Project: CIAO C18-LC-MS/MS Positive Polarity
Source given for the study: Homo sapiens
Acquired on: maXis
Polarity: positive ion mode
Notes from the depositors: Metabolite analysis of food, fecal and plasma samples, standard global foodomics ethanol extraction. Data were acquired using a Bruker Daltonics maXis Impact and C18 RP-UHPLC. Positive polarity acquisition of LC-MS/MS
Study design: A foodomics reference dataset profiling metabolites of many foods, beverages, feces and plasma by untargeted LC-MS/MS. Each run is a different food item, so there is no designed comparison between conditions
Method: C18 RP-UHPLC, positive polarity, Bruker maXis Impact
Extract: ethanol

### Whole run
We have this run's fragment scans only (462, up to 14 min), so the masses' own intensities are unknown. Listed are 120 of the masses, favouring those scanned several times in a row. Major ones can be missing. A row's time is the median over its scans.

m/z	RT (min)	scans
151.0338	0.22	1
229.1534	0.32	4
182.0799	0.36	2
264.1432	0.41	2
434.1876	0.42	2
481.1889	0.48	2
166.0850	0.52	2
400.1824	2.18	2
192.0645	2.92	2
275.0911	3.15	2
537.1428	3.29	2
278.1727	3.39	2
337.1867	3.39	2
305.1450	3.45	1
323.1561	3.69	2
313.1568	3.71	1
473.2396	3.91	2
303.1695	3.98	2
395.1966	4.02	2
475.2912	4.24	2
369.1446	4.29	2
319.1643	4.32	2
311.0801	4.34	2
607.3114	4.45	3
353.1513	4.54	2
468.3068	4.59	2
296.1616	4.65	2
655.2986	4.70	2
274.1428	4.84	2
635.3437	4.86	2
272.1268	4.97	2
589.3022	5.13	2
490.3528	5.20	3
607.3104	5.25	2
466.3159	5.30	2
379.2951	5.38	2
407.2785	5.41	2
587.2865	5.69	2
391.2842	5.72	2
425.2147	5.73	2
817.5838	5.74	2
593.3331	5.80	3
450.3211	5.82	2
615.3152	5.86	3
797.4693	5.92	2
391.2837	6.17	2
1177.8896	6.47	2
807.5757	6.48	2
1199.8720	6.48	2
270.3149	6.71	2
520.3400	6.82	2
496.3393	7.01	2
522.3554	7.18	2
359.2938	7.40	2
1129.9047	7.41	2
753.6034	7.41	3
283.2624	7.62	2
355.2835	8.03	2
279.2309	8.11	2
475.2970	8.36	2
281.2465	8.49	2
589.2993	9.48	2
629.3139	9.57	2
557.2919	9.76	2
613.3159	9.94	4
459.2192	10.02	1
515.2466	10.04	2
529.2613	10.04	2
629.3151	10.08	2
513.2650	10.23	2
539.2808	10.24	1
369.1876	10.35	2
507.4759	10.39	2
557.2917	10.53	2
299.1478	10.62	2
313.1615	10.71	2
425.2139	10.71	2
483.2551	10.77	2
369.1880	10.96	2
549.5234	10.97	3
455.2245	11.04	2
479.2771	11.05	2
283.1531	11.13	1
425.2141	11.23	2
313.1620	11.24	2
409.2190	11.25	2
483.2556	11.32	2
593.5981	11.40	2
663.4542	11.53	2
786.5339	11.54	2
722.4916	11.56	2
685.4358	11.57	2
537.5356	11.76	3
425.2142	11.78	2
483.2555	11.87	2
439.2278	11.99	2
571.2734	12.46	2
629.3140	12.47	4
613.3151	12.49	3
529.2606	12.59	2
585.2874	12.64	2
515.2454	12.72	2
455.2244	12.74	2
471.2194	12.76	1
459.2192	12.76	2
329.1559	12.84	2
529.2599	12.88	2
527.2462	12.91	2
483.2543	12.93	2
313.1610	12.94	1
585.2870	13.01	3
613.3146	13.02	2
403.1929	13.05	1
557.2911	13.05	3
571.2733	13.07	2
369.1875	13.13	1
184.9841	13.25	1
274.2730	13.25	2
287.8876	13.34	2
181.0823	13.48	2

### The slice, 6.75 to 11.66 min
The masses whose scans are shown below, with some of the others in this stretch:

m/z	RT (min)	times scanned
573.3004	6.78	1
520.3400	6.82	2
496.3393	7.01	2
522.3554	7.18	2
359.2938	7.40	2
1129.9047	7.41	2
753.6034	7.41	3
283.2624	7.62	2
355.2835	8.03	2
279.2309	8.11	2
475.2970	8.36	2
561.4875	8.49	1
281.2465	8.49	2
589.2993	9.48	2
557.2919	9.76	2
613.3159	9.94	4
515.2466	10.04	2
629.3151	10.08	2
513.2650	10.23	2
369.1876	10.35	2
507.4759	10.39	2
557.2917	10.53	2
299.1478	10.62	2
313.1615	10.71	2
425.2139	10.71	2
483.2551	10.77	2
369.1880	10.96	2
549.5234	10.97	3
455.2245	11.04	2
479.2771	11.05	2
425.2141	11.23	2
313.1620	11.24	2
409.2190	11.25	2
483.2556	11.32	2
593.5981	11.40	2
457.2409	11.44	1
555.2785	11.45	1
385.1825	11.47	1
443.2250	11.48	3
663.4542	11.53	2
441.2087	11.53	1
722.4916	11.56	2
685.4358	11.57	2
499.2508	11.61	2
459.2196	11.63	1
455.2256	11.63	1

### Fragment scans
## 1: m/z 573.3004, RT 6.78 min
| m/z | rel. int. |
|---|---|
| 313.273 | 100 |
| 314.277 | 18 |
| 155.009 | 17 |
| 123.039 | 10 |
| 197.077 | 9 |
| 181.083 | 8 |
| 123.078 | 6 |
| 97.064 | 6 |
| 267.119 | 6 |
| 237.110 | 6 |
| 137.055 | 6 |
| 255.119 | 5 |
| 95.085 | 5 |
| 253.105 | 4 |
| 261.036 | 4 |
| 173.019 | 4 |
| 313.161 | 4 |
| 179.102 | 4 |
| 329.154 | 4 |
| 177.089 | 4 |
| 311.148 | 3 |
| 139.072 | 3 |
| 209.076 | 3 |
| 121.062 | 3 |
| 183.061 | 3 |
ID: Ion formula C25H50O12P+; adduct and structure open. A better scan would help confirm this.

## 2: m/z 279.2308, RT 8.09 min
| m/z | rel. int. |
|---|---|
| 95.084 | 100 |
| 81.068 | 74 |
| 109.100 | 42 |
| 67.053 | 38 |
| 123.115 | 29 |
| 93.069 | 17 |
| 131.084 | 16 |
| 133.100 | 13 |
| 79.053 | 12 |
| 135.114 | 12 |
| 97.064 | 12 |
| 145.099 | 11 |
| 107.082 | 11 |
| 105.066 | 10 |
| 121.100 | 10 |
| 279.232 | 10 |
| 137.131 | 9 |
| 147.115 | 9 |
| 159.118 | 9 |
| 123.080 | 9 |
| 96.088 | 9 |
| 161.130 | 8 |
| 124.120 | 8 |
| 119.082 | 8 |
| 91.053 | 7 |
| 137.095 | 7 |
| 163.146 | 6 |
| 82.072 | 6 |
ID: Probably FA 18:3, C18H30O2, as [M+H]+.
Peak assignments: 279.232: precursor | 163.146: C12H19+ | 147.115: C11H15+ | 137.131: C10H17+ | 137.095: C9H13O+ | 133.100: C10H13+ | 131.084: C10H11+ | 123.115: C9H15+ | 109.100: C8H13+ | 97.064: C6H9O+ | 95.084: C7H11+ | 93.069: C7H9+ | 91.053: C7H7+ | 79.053: C6H7+ | 67.053: C5H7+

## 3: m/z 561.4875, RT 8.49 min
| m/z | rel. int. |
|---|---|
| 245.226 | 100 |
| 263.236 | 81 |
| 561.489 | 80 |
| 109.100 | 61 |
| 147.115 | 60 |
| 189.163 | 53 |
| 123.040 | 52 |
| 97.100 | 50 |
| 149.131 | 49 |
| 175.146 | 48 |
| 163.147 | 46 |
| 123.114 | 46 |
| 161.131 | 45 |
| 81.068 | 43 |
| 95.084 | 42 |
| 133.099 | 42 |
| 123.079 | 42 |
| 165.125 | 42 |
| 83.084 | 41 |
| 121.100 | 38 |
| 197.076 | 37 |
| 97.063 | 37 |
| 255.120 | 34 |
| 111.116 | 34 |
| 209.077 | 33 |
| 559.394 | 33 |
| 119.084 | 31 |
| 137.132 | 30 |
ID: By mass alone: 163.147 C12H19+, 161.131 C12H17+, 149.131 C11H17+, 147.115 C11H15+, 137.132 C10H17+, 133.099 C10H13+, 119.084 C9H11+, 111.116 C8H15+, 109.100 C8H13+, 97.100 C7H13+, 95.084 C7H11+, 83.084 C6H11+. No confident formula. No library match.

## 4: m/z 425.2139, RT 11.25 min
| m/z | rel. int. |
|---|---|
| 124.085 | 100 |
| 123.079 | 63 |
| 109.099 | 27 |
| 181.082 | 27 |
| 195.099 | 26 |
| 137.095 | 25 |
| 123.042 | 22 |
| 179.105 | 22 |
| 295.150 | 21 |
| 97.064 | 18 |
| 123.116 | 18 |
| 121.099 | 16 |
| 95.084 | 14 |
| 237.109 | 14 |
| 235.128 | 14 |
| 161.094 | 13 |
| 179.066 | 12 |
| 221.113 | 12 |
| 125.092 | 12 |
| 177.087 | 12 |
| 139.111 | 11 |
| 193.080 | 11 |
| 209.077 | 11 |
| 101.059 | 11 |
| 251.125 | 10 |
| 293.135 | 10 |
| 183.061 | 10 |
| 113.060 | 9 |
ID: Likely formula C20H34O8 ([M+Na]+, ion C20H34NaO8+). A better scan would help confirm this.
Peak assignments: 251.125: C14H19O4+ | 235.128: C12H20NaO3+ | 221.113: C11H18NaO3+ | 183.061: C7H12NaO4+ | 179.105: C11H15O2+ | 179.066: C8H12NaO3+ | 177.087: C9H14NaO2+ | 161.094: C11H13O+ | 137.095: C9H13O+ | 123.116: C9H15+ | 113.060: C6H9O2+ | 101.059: C5H9O2+ | 97.064: C6H9O+ | 95.084: C7H11+

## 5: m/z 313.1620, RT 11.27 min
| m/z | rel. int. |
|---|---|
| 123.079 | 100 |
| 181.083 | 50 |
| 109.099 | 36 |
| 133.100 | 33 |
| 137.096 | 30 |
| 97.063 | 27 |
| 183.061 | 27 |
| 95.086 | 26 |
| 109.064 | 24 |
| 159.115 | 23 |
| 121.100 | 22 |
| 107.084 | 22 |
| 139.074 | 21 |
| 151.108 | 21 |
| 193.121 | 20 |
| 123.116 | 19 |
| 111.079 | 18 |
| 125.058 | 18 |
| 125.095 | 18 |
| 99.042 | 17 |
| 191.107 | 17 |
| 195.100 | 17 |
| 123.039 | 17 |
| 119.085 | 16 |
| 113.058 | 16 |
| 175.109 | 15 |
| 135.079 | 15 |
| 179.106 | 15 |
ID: Tentative composition C14H26NaO6+. Another ion of the same compound would help confirm this.
Peak assignments: 193.121: C12H17O2+ | 183.061: C7H12NaO4+ | 179.106: C11H15O2+ | 175.109: C10H16NaO+ | 159.115: C12H15+ | 151.108: C8H16NaO+ | 139.074: C8H11O2+ | 137.096: C9H13O+ | 135.079: C9H11O+ | 133.100: C10H13+ | 125.095: C8H13O+ | 125.058: C7H9O2+ | 123.116: C9H15+ | 119.085: C9H11+ | 113.058: C6H9O2+ | 111.079: C7H11O+ | 109.064: C7H9O+ | 107.084: C8H11+ | 99.042: C5H7O2+ | 97.063: C6H9O+

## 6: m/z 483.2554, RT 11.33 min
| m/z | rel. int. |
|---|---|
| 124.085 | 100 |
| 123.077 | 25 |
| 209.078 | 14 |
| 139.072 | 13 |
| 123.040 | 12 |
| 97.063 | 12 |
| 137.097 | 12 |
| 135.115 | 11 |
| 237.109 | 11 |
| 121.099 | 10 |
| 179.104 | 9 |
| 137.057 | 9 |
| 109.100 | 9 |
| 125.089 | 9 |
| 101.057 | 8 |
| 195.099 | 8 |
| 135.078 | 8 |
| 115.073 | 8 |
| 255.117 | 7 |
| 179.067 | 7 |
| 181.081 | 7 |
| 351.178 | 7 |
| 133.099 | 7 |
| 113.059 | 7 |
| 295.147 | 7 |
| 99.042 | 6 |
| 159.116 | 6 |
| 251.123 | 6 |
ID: By mass alone: 159.116 C12H15+, 135.115 C10H15+, 133.099 C10H13+, 109.100 C8H13+. No confident formula. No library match.

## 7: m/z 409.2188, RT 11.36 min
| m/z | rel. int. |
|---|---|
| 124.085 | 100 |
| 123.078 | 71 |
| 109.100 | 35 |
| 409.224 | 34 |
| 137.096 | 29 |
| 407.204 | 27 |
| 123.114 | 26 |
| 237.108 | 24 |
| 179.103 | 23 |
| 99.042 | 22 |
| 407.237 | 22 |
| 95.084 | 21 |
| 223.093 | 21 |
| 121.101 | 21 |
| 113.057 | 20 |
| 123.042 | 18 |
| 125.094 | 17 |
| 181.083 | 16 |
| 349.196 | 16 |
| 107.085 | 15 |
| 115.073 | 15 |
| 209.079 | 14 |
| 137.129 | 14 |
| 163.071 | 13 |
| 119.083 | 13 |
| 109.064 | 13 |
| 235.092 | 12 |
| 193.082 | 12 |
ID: Neutral losses: C2H4O2 to 349.196. By mass alone: 137.096 C9H13O+, 124.085 C6H10N3+, 109.100 C8H13+, 109.064 C7H9O+, 107.085 C8H11+. No confident formula. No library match.

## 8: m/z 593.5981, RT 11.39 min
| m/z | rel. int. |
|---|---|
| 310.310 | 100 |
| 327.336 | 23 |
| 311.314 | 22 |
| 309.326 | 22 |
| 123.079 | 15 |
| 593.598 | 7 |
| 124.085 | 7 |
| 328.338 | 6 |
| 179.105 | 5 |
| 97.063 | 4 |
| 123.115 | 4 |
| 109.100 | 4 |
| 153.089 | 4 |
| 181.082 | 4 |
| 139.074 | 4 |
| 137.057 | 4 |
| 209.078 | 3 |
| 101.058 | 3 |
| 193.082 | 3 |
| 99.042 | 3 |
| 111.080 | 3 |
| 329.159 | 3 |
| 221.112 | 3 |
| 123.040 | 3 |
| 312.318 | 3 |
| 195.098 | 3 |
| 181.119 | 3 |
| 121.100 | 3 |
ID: Ion formula C38H77N2O2+; adduct and structure open. A better scan would help confirm this.

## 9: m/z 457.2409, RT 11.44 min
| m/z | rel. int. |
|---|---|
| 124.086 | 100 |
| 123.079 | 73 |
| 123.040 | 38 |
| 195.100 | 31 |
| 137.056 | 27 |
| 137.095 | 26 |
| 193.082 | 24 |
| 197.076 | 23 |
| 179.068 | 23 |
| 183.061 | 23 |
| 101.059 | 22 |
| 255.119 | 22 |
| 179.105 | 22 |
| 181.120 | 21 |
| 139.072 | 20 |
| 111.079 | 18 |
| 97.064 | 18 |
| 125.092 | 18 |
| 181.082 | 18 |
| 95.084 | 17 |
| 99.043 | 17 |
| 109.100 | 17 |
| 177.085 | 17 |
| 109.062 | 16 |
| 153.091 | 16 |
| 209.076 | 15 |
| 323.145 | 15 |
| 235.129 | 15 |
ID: By mass alone: 124.086 C6H10N3+, 109.100 C8H13+, 101.059 C5H9O2+, 95.084 C7H11+. No confident formula. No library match.

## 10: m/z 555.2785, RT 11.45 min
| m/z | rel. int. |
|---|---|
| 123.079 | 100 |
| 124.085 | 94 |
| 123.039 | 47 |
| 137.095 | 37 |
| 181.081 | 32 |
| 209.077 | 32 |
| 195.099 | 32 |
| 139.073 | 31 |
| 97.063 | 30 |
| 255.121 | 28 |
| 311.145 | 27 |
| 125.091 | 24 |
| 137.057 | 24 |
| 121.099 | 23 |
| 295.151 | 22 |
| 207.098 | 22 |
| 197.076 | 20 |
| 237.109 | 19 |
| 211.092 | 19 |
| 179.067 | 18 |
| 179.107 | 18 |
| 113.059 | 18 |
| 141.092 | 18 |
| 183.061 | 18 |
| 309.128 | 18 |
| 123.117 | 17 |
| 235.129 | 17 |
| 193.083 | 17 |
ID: By mass alone: 137.095 C9H13O+, 124.085 C6H10N3+. No confident formula. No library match.

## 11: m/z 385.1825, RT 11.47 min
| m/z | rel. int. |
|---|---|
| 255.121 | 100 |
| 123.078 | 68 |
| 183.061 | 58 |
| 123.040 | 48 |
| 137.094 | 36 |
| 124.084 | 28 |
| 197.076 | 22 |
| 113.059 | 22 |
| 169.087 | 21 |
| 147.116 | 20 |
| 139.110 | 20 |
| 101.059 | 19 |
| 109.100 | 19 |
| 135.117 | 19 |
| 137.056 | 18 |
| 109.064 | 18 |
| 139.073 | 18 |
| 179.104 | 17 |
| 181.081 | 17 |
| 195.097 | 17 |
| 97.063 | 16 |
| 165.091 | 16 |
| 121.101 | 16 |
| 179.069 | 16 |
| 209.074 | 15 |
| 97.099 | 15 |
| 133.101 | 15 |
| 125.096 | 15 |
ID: By mass alone: 147.116 C11H15+, 135.117 C10H15+, 133.101 C10H13+, 125.096 C8H13O+, 113.059 C6H9O2+, 109.100 C8H13+, 109.064 C7H9O+, 101.059 C5H9O2+. No confident formula. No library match.

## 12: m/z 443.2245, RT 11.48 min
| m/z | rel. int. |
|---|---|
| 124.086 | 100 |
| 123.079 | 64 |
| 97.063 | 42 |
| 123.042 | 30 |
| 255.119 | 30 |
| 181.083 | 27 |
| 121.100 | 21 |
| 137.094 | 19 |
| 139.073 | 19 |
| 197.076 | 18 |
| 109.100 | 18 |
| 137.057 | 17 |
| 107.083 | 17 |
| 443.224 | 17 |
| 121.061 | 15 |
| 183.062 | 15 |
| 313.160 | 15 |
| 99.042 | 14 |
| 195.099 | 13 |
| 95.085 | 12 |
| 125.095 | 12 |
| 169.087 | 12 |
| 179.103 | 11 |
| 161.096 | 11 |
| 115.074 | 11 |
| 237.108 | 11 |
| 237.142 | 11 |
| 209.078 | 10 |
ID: Tentative composition C20H36NaO9+. Another ion of the same compound would help confirm this.
Peak assignments: 443.224: precursor | 183.062: C7H12NaO4+ | 179.103: C9H16NaO2+ | 139.073: C8H11O2+ | 137.094: C9H13O+ | 125.095: C8H13O+ | 121.061: C6H10NaO+ | 115.074: C6H11O2+ | 109.100: C8H13+ | 99.042: C5H7O2+ | 97.063: C6H9O+ | 95.085: C7H11+

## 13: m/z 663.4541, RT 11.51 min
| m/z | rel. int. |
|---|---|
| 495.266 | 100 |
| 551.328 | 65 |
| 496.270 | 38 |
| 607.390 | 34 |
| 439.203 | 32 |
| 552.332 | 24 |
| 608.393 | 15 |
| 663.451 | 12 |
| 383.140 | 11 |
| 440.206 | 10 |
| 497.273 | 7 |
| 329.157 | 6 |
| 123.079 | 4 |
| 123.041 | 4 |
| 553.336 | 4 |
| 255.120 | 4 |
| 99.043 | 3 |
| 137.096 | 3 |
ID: Ion formula C42H64O4P+; adduct and structure open.

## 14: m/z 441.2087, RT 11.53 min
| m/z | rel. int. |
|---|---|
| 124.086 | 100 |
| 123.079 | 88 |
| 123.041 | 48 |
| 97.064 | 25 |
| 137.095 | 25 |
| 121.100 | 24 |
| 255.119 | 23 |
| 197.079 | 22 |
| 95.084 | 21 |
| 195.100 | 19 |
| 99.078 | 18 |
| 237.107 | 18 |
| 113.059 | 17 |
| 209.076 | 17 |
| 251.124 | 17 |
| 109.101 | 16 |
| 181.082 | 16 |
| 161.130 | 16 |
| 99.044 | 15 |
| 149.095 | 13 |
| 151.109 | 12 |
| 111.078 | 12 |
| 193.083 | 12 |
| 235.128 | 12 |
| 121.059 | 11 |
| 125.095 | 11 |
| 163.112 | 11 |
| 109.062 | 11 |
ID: By mass alone: 161.130 C12H17+, 149.095 C10H13O+, 124.086 C6H10N3+, 113.059 C6H9O2+, 109.101 C8H13+, 99.044 C5H7O2+, 97.064 C6H9O+, 95.084 C7H11+. No confident formula. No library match.

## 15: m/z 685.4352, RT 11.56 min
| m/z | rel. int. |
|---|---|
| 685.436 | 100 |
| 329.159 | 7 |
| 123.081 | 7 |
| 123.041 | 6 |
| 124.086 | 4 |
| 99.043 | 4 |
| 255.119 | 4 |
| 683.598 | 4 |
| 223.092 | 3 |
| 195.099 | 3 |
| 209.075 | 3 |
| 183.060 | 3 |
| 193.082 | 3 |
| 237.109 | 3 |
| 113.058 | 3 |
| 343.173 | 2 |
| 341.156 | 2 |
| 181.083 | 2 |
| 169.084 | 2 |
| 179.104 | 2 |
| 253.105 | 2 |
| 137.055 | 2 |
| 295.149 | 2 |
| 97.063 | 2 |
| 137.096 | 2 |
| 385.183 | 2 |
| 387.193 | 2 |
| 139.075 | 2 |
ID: By mass alone: 139.075 C8H11O2+, 137.096 C9H13O+. No confident formula. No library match.

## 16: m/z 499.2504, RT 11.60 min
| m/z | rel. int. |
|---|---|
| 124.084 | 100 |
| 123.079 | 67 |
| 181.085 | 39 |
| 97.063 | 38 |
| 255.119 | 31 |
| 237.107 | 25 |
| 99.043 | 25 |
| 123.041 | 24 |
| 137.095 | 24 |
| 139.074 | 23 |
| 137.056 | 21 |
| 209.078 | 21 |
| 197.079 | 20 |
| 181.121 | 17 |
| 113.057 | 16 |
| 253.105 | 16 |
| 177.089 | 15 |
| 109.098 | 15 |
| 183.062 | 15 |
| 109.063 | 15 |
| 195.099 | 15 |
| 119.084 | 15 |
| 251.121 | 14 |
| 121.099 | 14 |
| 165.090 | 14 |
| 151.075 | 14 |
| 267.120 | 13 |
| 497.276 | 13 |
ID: Tentative composition C23H40NaO10+.
Peak assignments: 267.120: C14H19O5+ | 253.105: C13H17O5+ | 183.062: C7H12NaO4+ | 181.121: C11H17O2+ | 177.089: C11H13O2+ | 165.090: C10H13O2+ | 151.075: C9H11O2+ | 139.074: C8H11O2+ | 137.095: C9H13O+ | 119.084: C9H11+ | 113.057: C4H10NaO2+ | 109.063: C7H9O+ | 99.043: C5H7O2+ | 97.063: C6H9O+

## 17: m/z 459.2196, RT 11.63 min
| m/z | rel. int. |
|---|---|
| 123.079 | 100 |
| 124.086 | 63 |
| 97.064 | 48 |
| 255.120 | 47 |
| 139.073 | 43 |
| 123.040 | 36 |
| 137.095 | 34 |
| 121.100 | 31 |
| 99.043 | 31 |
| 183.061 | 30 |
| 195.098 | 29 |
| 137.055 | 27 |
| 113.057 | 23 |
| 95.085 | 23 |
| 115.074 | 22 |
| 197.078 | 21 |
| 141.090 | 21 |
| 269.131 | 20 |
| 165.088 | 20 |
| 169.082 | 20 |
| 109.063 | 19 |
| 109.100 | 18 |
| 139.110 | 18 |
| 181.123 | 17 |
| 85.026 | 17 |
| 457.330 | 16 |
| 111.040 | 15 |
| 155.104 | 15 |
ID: By mass alone: 141.090 C8H13O2+, 137.095 C9H13O+, 109.100 C8H13+, 95.085 C7H11+. No confident formula. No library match.

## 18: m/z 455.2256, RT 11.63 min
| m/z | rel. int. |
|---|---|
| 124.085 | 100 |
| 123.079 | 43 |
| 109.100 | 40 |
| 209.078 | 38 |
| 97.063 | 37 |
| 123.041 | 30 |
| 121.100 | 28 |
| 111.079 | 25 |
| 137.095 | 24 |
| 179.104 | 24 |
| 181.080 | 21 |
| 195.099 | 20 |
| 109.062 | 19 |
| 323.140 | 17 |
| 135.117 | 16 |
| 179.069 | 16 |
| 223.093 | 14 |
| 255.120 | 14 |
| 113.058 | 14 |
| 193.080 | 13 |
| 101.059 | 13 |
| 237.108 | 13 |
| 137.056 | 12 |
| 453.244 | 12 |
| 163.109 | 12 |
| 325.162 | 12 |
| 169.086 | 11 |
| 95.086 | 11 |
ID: By mass alone: 137.095 C9H13O+, 124.085 C6H10N3+, 109.100 C8H13+, 101.059 C5H9O2+. No confident formula. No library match.

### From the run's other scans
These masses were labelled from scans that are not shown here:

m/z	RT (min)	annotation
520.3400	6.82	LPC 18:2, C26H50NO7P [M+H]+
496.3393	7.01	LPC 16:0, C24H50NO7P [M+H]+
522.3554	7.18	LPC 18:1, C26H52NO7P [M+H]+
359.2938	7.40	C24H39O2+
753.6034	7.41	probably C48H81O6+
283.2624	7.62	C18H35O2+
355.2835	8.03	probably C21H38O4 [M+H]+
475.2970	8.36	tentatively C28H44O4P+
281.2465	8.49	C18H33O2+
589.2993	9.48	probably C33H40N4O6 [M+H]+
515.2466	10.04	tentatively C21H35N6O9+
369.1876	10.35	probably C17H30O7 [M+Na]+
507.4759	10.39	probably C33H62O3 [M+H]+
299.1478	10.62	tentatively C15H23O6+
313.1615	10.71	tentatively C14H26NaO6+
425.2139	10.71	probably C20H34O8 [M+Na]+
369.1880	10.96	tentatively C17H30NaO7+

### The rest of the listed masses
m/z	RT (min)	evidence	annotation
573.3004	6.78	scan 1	probably C25H50O12P+
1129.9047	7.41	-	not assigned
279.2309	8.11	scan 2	likely FA 18:3, C18H30O2 [M+H]+
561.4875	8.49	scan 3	not assigned
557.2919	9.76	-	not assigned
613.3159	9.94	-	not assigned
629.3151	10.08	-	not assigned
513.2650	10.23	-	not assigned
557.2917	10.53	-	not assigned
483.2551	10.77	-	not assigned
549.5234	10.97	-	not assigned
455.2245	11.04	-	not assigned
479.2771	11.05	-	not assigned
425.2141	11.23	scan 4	probably C20H34O8 [M+Na]+
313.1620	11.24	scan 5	tentatively C14H26NaO6+
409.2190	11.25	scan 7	not assigned
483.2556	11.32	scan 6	not assigned
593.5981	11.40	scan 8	probably C38H77N2O2+
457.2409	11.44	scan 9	not assigned
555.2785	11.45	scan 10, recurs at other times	not assigned (perhaps background, or a peak's tail)
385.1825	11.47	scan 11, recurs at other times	not assigned (perhaps background, or a peak's tail)
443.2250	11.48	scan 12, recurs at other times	tentatively C20H36NaO9+ (perhaps background, or a peak's tail)
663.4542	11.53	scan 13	probably C42H64O4P+
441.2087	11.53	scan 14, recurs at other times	not assigned (perhaps background, or a peak's tail)
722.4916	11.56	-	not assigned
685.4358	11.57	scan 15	not assigned
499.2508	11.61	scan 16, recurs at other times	tentatively C23H40NaO10+ (perhaps background, or a peak's tail)
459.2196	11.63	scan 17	not assigned
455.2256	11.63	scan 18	not assigned